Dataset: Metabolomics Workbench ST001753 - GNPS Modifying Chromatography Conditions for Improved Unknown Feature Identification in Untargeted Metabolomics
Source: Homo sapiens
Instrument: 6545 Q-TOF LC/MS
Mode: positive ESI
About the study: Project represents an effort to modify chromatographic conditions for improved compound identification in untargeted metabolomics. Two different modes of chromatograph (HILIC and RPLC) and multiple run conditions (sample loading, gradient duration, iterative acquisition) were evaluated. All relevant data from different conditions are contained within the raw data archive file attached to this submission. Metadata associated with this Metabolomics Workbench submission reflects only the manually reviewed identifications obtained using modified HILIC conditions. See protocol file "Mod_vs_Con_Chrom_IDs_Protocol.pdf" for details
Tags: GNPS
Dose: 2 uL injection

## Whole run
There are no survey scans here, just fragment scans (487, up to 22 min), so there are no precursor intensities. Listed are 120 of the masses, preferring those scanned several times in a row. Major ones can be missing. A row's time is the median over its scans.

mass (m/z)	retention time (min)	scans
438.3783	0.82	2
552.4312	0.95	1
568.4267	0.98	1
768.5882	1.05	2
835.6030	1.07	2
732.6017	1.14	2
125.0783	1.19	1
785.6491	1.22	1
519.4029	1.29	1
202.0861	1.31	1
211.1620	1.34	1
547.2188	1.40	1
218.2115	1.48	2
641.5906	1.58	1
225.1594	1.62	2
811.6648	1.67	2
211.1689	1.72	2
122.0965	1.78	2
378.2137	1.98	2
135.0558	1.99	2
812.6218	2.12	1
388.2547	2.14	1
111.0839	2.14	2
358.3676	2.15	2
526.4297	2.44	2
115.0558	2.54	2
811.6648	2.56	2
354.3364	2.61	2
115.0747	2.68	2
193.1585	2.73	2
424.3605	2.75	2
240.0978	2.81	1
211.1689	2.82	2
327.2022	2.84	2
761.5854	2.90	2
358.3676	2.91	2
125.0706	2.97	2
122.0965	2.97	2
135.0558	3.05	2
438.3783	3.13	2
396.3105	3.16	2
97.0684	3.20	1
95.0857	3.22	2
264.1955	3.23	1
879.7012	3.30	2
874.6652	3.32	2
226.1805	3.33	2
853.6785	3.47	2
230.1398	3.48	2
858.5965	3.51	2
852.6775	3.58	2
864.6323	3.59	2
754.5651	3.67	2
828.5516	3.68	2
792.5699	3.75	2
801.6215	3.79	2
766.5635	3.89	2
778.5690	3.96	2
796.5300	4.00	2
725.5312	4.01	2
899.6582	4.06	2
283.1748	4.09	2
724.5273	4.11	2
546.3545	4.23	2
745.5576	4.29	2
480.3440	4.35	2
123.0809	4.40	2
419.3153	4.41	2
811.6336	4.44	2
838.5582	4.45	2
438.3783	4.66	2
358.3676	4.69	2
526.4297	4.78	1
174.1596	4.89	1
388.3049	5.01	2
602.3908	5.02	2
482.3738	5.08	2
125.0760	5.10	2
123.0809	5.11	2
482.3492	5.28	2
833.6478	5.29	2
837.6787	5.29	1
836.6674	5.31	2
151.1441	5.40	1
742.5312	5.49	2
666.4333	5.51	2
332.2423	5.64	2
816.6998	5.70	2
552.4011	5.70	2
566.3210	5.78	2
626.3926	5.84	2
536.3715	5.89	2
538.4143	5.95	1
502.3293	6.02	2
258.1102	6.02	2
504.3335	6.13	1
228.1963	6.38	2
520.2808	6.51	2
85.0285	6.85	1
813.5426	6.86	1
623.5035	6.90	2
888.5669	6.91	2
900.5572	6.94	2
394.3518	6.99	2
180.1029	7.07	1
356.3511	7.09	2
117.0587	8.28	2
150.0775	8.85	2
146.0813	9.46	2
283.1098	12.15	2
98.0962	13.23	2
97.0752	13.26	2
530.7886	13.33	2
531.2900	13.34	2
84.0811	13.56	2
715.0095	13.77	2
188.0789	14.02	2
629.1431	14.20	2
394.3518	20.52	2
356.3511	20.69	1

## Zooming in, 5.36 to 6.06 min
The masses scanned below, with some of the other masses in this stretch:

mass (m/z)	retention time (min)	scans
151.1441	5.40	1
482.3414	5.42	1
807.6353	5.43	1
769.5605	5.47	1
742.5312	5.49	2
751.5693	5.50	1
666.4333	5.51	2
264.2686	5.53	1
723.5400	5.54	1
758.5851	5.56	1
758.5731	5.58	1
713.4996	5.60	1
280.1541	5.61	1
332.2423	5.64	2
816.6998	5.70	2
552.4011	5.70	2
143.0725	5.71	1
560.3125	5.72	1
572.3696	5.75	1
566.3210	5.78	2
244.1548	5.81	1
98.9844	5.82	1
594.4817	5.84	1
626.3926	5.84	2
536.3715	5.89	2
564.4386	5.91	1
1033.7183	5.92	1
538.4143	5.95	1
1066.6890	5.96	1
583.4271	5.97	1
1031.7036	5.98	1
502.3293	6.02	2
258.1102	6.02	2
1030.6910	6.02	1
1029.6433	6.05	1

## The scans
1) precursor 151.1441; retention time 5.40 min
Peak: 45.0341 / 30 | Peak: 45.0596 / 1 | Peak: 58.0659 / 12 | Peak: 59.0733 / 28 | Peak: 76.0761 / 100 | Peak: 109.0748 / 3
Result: Ion formula C6H19N2O2+; adduct and structure open.
Peak assignments:
- 76.0761 C3H10NO+
- 58.0659 C3H8N+
- 45.0341 C2H5O+

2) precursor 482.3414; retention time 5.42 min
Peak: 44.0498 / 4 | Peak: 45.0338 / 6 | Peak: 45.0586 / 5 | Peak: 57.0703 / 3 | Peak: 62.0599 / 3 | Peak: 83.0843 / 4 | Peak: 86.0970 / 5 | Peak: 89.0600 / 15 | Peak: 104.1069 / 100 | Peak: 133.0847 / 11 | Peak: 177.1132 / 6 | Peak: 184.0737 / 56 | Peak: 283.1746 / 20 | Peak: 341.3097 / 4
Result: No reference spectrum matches. No formula scored well. Fragments with one fitting formula: 104.1069 C5H14NO+, 89.0600 C4H9O2+, 45.0338 C2H5O+.

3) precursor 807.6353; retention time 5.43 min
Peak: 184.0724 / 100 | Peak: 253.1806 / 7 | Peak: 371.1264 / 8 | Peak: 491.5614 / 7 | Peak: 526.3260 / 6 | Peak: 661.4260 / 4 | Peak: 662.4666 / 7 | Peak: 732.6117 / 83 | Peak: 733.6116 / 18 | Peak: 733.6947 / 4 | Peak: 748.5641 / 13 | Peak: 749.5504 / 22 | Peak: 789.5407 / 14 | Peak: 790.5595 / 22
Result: A weak lead: SM 42:5;O2, C47H87N2O6P, [M+H]+.

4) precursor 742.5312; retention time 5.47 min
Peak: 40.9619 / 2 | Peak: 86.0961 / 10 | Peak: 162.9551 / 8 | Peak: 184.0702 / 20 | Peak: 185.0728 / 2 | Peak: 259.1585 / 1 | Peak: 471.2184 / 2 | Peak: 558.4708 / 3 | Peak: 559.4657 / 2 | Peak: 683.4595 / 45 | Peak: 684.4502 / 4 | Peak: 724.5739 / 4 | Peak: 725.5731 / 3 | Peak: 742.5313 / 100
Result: Likely formula C39H78NO8P ([M+Na]+, ion C39H78NNaO8P+).
Peak assignments:
- 742.5313 C39H78NNaO8P+ (precursor)
- 683.4595 C36H69NaO8P+
- 86.0961 C5H12N+

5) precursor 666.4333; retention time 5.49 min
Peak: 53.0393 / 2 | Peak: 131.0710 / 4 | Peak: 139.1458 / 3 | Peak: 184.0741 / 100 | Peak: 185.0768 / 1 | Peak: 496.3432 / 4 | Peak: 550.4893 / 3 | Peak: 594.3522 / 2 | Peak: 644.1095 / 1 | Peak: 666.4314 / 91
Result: Likely the lipid PC 25:1;O2 (C33H64NO10P, [M+H]+).

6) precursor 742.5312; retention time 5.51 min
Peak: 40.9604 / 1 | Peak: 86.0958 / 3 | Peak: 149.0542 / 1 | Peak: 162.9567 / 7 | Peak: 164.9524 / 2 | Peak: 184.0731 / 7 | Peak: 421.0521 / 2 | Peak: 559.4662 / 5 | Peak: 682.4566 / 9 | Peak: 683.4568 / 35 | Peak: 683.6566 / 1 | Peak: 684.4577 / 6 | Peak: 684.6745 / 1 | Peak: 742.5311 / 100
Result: Likely formula C39H78NO8P ([M+Na]+, ion C39H78NNaO8P+).
Peak assignments:
- 742.5311 C39H78NNaO8P+ (precursor)
- 683.4568 C36H69NaO8P+
- 86.0958 C5H12N+

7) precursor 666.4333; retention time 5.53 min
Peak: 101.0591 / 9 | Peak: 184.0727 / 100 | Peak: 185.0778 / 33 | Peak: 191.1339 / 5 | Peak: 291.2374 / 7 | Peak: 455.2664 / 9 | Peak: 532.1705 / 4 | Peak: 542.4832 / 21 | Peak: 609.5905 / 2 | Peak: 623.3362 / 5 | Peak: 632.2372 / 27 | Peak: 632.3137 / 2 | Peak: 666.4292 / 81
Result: Likely formula C33H64NO10P ([M+H]+, ion C33H65NO10P+).
Peak assignments:
- 666.4292 C33H65NO10P+ (precursor)
- 184.0727 C5H15NO4P+
- 101.0591 C5H9O2+

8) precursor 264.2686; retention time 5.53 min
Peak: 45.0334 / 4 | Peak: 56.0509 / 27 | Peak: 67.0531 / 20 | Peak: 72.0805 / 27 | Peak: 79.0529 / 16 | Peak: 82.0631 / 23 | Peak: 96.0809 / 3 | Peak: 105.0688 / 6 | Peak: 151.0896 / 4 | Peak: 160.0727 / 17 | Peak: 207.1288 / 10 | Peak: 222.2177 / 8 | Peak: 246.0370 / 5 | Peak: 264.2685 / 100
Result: Ion formula probably C18H34N+.

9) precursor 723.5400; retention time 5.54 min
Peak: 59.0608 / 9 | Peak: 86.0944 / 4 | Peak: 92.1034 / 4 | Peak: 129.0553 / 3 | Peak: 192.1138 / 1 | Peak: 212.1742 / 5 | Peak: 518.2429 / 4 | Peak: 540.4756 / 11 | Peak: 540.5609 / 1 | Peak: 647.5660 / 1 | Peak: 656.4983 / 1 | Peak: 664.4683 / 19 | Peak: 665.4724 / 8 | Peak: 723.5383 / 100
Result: Likely the lipid SM 34:2;O2 (C39H77N2O6P, [M+Na]+).
Peak assignments:
- 723.5383 C39H77N2NaO6P+ (precursor)
- 664.4683 C36H68NNaO6P+
- 59.0608 C2H7N2+

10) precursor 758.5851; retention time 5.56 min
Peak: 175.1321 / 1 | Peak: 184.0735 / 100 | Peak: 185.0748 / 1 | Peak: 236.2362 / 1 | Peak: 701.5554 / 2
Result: Likely the lipid SM 36:4;O3 (C41H77N2O7P, [M+NH4]+).
Peak assignments:
- 184.0735 C5H15NO4P+

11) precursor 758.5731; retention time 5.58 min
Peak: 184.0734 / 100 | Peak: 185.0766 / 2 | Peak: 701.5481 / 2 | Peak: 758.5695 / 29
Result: Likely formula C42H80NO8P ([M+H]+, ion C42H81NO8P+).
Peak assignments:
- 758.5695 C42H81NO8P+ (precursor)
- 184.0734 C5H15NO4P+

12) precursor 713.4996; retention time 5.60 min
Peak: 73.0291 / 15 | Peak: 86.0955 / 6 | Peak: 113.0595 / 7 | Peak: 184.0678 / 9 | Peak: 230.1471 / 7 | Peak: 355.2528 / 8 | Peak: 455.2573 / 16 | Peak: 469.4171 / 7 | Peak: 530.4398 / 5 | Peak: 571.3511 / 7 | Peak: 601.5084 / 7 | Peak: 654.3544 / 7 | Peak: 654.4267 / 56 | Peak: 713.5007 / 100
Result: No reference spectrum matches. No formula scored well. Neutral losses: C3H9N to 654.4267. Fragments with one fitting formula: 86.0955 C5H12N+, 73.0291 C3H5O2+.

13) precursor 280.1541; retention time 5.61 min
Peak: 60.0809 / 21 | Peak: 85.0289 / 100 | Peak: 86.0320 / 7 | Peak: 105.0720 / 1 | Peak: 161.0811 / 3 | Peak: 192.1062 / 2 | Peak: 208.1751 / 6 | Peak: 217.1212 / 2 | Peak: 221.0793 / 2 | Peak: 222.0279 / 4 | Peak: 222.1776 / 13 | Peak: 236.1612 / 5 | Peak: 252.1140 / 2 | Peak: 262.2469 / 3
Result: Ion formula C15H22NO4+; adduct and structure open. Class: Fatty Acyls.
Peak assignments:
- 85.0289 C4H5O2+
- 60.0809 C3H10N+

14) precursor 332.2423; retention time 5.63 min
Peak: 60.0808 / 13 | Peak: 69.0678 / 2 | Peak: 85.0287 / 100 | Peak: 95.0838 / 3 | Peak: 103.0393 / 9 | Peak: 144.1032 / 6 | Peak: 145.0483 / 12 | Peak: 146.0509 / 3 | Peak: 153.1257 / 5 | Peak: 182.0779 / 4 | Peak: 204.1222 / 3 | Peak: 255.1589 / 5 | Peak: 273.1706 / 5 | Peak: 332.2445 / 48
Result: Level 3: CAR 10:0;O | C17H33NO5 | [M+H]+. The places of the oxygens and of any double bond are not determined.
Peak assignments:
- 332.2445 C17H34NO5+ (precursor)
- 273.1706 C14H25O5+
- 255.1589 C14H23O4+
- 145.0483 C6H9O4+
- 103.0393 C4H7O3+
- 85.0287 C4H5O2+
- 60.0808 C3H10N+

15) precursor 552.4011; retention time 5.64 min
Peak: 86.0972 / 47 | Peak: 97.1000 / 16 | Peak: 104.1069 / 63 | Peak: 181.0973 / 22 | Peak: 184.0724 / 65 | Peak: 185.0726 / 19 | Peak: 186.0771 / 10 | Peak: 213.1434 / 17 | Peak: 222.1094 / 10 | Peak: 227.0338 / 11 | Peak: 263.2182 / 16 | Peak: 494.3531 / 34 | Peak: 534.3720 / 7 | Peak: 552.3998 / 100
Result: LPC 20:0, C28H58NO7P, [M+H]+; lysophosphatidylcholine by its class-specific fragments. The spectrum gives chain length, not branching or attachment site.
Peak assignments:
- 552.3998 C28H59NO7P+ (precursor)
- 184.0724 C5H15NO4P+
- 181.0973 C7H18O3P+
- 104.1069 C5H14NO+
- 97.1000 C7H13+
- 86.0972 C5H12N+

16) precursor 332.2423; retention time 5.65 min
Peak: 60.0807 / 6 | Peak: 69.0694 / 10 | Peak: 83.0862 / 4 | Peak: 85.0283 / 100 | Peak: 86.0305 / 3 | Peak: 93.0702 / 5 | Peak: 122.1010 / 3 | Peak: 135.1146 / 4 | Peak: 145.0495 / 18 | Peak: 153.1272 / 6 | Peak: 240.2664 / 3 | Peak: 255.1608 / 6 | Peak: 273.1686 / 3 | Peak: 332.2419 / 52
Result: Level 3: CAR 10:0;O | C17H33NO5 | [M+H]+. The places of the oxygens and of any double bond are not determined.
Peak assignments:
- 332.2419 C17H34NO5+ (precursor)
- 153.1272 C10H17O+
- 145.0495 C6H9O4+
- 93.0702 C7H9+
- 85.0283 C4H5O2+
- 69.0694 C5H9+
- 60.0807 C3H10N+

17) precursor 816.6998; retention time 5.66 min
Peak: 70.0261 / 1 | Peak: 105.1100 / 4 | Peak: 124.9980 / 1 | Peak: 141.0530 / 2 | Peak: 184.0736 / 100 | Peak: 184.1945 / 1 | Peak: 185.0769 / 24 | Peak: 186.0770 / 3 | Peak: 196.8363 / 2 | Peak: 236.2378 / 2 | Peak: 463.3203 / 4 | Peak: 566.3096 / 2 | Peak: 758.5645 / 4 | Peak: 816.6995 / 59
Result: Likely the lipid SM 42:1;O2 (C47H95N2O6P, [M+H]+). What was isolated is the M+1 isotope of that ion.

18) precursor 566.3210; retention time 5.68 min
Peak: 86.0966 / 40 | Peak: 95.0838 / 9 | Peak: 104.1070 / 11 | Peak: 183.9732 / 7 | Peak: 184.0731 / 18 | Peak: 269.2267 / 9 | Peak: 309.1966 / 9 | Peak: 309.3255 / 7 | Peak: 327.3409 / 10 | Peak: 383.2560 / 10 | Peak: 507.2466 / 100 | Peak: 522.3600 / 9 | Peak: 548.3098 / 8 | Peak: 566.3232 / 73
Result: A weak lead: LPC 20:4, C28H50NO7P, [M+Na]+.
Peak assignments:
- 566.3232 C28H50NNaO7P+ (precursor)
- 548.3098 C28H48NNaO6P+
- 507.2466 C25H41NaO7P+
- 269.2267 C20H29+
- 104.1070 C5H14NO+
- 86.0966 C5H12N+

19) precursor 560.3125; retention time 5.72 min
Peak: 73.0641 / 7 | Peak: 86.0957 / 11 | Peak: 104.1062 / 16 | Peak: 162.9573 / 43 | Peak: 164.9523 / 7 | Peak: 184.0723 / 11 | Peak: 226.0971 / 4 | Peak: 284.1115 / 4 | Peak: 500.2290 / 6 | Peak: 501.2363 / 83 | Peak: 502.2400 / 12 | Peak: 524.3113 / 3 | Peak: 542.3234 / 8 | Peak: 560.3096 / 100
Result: Likely the lipid LPC 18:1 (C26H52NO7P, [M+K]+).
Peak assignments:
- 560.3096 C26H52KNO7P+ (precursor)
- 501.2363 C23H43KO7P+
- 104.1062 C5H14NO+
- 86.0957 C5H12N+
- 73.0641 C4H9O+

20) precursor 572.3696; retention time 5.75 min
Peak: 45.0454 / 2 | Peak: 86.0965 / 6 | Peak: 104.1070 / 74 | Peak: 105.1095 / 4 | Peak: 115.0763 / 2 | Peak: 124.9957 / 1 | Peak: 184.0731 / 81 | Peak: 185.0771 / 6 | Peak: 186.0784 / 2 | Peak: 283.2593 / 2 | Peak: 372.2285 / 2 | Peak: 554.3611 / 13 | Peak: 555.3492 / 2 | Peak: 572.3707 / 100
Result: Lipid: LPC 22:4 (C30H54NO7P, [M+H]+).
Peak assignments:
- 572.3707 C30H55NO7P+ (precursor)
- 554.3611 C30H53NO6P+
- 184.0731 C5H15NO4P+
- 104.1070 C5H14NO+
- 86.0965 C5H12N+

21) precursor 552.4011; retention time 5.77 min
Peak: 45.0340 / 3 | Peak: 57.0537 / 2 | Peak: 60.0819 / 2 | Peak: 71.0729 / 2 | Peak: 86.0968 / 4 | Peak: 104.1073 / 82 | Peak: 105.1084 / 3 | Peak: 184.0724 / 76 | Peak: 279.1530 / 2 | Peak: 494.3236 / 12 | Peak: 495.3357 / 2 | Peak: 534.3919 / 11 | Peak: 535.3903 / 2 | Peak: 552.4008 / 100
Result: Fragments are those of a lysophosphatidylcholine. Mass fits LPC 20:0, C28H58NO7P, as [M+H]+. The spectrum gives chain length, not branching or attachment site.
Peak assignments:
- 552.4008 C28H59NO7P+ (precursor)
- 534.3919 C28H57NO6P+
- 494.3236 C24H49NO7P+
- 184.0724 C5H15NO4P+
- 104.1073 C5H14NO+
- 86.0968 C5H12N+

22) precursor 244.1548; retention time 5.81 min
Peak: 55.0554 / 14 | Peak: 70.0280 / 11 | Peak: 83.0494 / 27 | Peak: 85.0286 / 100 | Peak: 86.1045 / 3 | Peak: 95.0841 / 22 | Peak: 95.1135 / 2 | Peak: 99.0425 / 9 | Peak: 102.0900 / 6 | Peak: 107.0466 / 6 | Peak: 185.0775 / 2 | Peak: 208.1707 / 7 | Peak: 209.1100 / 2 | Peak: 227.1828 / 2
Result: Ion formula C12H22NO4+; adduct and structure open.
Peak assignments:
- 102.0900 C5H12NO+
- 85.0286 C4H5O2+
- 83.0494 C5H7O+
- 70.0280 C3H4NO+
- 55.0554 C4H7+

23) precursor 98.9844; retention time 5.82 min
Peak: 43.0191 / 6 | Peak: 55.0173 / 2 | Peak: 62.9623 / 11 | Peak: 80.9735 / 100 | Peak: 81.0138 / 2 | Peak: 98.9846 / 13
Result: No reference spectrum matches. No formula scored well. Neutral losses: H2O to 80.9735, 2 H2O to 62.9623.

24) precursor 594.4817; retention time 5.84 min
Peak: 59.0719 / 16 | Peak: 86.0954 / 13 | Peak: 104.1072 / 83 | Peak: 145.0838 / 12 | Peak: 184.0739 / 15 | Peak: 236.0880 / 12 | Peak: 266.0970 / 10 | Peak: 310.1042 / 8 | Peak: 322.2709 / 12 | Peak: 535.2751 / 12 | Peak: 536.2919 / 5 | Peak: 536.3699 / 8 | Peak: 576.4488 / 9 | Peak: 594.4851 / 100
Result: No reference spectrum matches. No formula scored well. Fragments with one fitting formula: 104.1072 C5H14NO+, 86.0954 C5H12N+.

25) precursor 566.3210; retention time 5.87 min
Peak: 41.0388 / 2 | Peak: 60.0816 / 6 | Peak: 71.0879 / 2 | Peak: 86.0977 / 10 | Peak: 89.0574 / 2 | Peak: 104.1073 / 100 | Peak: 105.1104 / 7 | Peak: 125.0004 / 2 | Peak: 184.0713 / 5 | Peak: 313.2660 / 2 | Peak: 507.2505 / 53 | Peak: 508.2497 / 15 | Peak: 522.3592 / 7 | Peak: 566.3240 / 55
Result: Elutes with scan 19, and together they fit one molecule, C26H52NO7P, as [M+K]+ there and [M+2Na-H]+ here. From this scan alone: Likely the lipid LPC 20:4 (C28H50NO7P, [M+Na]+).
Peak assignments:
- 566.3240 C28H50NNaO7P+ (precursor)
- 507.2505 C25H41NaO7P+
- 104.1073 C5H14NO+
- 60.0816 C3H10N+

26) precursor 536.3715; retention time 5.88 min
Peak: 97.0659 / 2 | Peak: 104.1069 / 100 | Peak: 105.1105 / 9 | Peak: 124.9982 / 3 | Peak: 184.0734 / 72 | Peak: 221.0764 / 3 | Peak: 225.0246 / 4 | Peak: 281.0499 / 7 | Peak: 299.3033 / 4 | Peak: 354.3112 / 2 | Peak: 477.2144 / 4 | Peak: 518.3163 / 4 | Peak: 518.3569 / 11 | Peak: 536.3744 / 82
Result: Lipid: LPC 19:1 (C27H54NO7P, [M+H]+).
Peak assignments:
- 536.3744 C27H55NO7P+ (precursor)
- 518.3569 C27H53NO6P+
- 184.0734 C5H15NO4P+
- 104.1069 C5H14NO+

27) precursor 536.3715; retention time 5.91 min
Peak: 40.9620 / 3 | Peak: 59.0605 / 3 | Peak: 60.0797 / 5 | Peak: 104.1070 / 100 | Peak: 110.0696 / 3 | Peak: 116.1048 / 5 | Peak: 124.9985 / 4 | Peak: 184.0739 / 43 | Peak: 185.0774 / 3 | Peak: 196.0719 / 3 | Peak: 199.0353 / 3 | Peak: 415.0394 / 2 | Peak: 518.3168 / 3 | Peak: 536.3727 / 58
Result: [M+H]+ of LPC 19:1, C27H54NO7P (rule-based lipid annotation). The chain is known only by its carbons and double bonds.
Peak assignments:
- 536.3727 C27H55NO7P+ (precursor)
- 184.0739 C5H15NO4P+
- 124.9985 C2H6O4P+
- 104.1070 C5H14NO+
- 60.0797 C3H10N+

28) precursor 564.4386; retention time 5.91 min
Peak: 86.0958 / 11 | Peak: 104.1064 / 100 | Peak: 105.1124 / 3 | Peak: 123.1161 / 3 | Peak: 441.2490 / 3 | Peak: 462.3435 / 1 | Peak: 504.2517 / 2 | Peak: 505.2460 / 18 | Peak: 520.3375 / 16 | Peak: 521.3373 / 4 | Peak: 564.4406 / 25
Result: A weak lead: LPC O-22:1, C30H62NO6P, [M+H]+.
Peak assignments:
- 564.4406 C30H63NO6P+ (precursor)
- 104.1064 C5H14NO+
- 86.0958 C5H12N+

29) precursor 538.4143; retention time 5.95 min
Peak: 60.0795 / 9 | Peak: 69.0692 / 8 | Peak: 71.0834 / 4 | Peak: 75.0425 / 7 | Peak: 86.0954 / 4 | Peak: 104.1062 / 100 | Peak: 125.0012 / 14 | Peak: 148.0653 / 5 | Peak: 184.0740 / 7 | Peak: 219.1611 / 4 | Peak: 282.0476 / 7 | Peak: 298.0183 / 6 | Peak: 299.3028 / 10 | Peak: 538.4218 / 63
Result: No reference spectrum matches. No formula scored well. Fragments with one fitting formula: 104.1062 C5H14NO+, 69.0692 C5H9+.

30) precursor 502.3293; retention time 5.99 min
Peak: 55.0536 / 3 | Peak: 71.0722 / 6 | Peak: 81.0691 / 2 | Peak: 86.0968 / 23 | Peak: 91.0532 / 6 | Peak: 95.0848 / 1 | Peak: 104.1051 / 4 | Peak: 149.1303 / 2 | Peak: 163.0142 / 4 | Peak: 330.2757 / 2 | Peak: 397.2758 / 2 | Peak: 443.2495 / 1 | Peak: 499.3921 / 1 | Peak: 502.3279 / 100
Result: A weak lead: LPC 18:2, C26H50NO7P, [M+H-H2O]+.
Peak assignments:
- 502.3279 C26H49NO6P+ (precursor)
- 397.2758 C26H37O3+
- 163.0142 C5H8O4P+
- 95.0848 C7H11+
- 91.0532 C7H7+
- 86.0968 C5H12N+
- 81.0691 C6H9+
- 55.0536 C4H7+

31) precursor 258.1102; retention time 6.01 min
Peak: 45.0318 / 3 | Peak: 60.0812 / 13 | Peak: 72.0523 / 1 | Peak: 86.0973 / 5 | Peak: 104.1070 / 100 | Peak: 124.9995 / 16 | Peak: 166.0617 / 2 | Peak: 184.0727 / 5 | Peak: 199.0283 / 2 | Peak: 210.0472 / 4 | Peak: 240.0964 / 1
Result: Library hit: Glycero-3-phosphocholine; C8H20NO6P; [M+H]+; C[N+](C)(C)CCOP(=O)([O-])OCC(O)CO. Stereochemistry is not determined.
Peak assignments:
- 184.0727 C5H15NO4P+
- 166.0617 C5H13NO3P+
- 124.9995 C2H6O4P+
- 104.1070 C5H14NO+
- 86.0973 C5H12N+
- 60.0812 C3H10N+

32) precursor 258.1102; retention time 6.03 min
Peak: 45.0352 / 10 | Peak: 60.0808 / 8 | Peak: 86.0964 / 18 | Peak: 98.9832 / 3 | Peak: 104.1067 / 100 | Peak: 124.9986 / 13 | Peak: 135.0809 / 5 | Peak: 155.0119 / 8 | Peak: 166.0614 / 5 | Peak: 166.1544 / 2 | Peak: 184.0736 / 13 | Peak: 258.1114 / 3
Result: Glycero-3-phosphocholine, C8H20NO6P, [M+H]+, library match (level 2). SMILES C[N+](C)(C)CCOP(=O)([O-])OCC(O)CO.
Peak assignments:
- 258.1114 C8H21NO6P+ (precursor)
- 184.0736 C5H15NO4P+
- 166.0614 C5H13NO3P+
- 124.9986 C2H6O4P+
- 104.1067 C5H14NO+
- 98.9832 H4O4P+
- 86.0964 C5H12N+
- 60.0808 C3H10N+

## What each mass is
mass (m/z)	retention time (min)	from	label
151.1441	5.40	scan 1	C6H19N2O2+
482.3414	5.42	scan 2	unlabelled
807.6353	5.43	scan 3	tentatively SM 42:5;O2, C47H87N2O6P [M+H]+
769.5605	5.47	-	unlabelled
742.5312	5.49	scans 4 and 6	probably C39H78NO8P [M+Na]+
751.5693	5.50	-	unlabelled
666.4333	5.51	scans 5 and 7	likely PC 25:1;O2, C33H64NO10P [M+H]+
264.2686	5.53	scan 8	tentatively C18H34N+
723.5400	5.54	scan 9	likely SM 34:2;O2, C39H77N2O6P [M+Na]+
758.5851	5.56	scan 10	likely SM 36:4;O3, C41H77N2O7P [M+NH4]+
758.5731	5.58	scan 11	probably C42H80NO8P [M+H]+
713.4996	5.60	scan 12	unlabelled
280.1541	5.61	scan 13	C15H22NO4+
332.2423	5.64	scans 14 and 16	CAR 10:0;O, C17H33NO5 [M+H]+
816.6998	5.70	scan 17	perhaps an isotope peak of C47H96N2O6P+
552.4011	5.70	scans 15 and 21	LPC 20:0, C28H58NO7P [M+H]+
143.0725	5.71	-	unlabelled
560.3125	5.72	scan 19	likely LPC 18:1, C26H52NO7P [M+K]+
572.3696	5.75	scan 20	LPC 22:4, C30H54NO7P [M+H]+
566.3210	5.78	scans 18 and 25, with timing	likely LPC 20:4, C28H50NO7P [M+Na]+, though it may just be [M+2Na-H]+ of the molecule that gives 560.3125 (likely LPC 18:1)
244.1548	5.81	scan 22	C12H22NO4+
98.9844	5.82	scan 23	unlabelled
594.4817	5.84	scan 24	unlabelled
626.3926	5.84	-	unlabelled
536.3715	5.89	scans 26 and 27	LPC 19:1, C27H54NO7P [M+H]+
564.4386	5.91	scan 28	tentatively LPC O-22:1, C30H62NO6P [M+H]+
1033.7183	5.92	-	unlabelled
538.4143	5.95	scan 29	unlabelled
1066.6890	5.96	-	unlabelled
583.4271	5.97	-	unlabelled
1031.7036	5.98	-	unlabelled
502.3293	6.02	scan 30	tentatively LPC 18:2, C26H50NO7P [M+H-H2O]+
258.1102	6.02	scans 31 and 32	putatively Glycero-3-phosphocholine, C8H20NO6P [M+H]+
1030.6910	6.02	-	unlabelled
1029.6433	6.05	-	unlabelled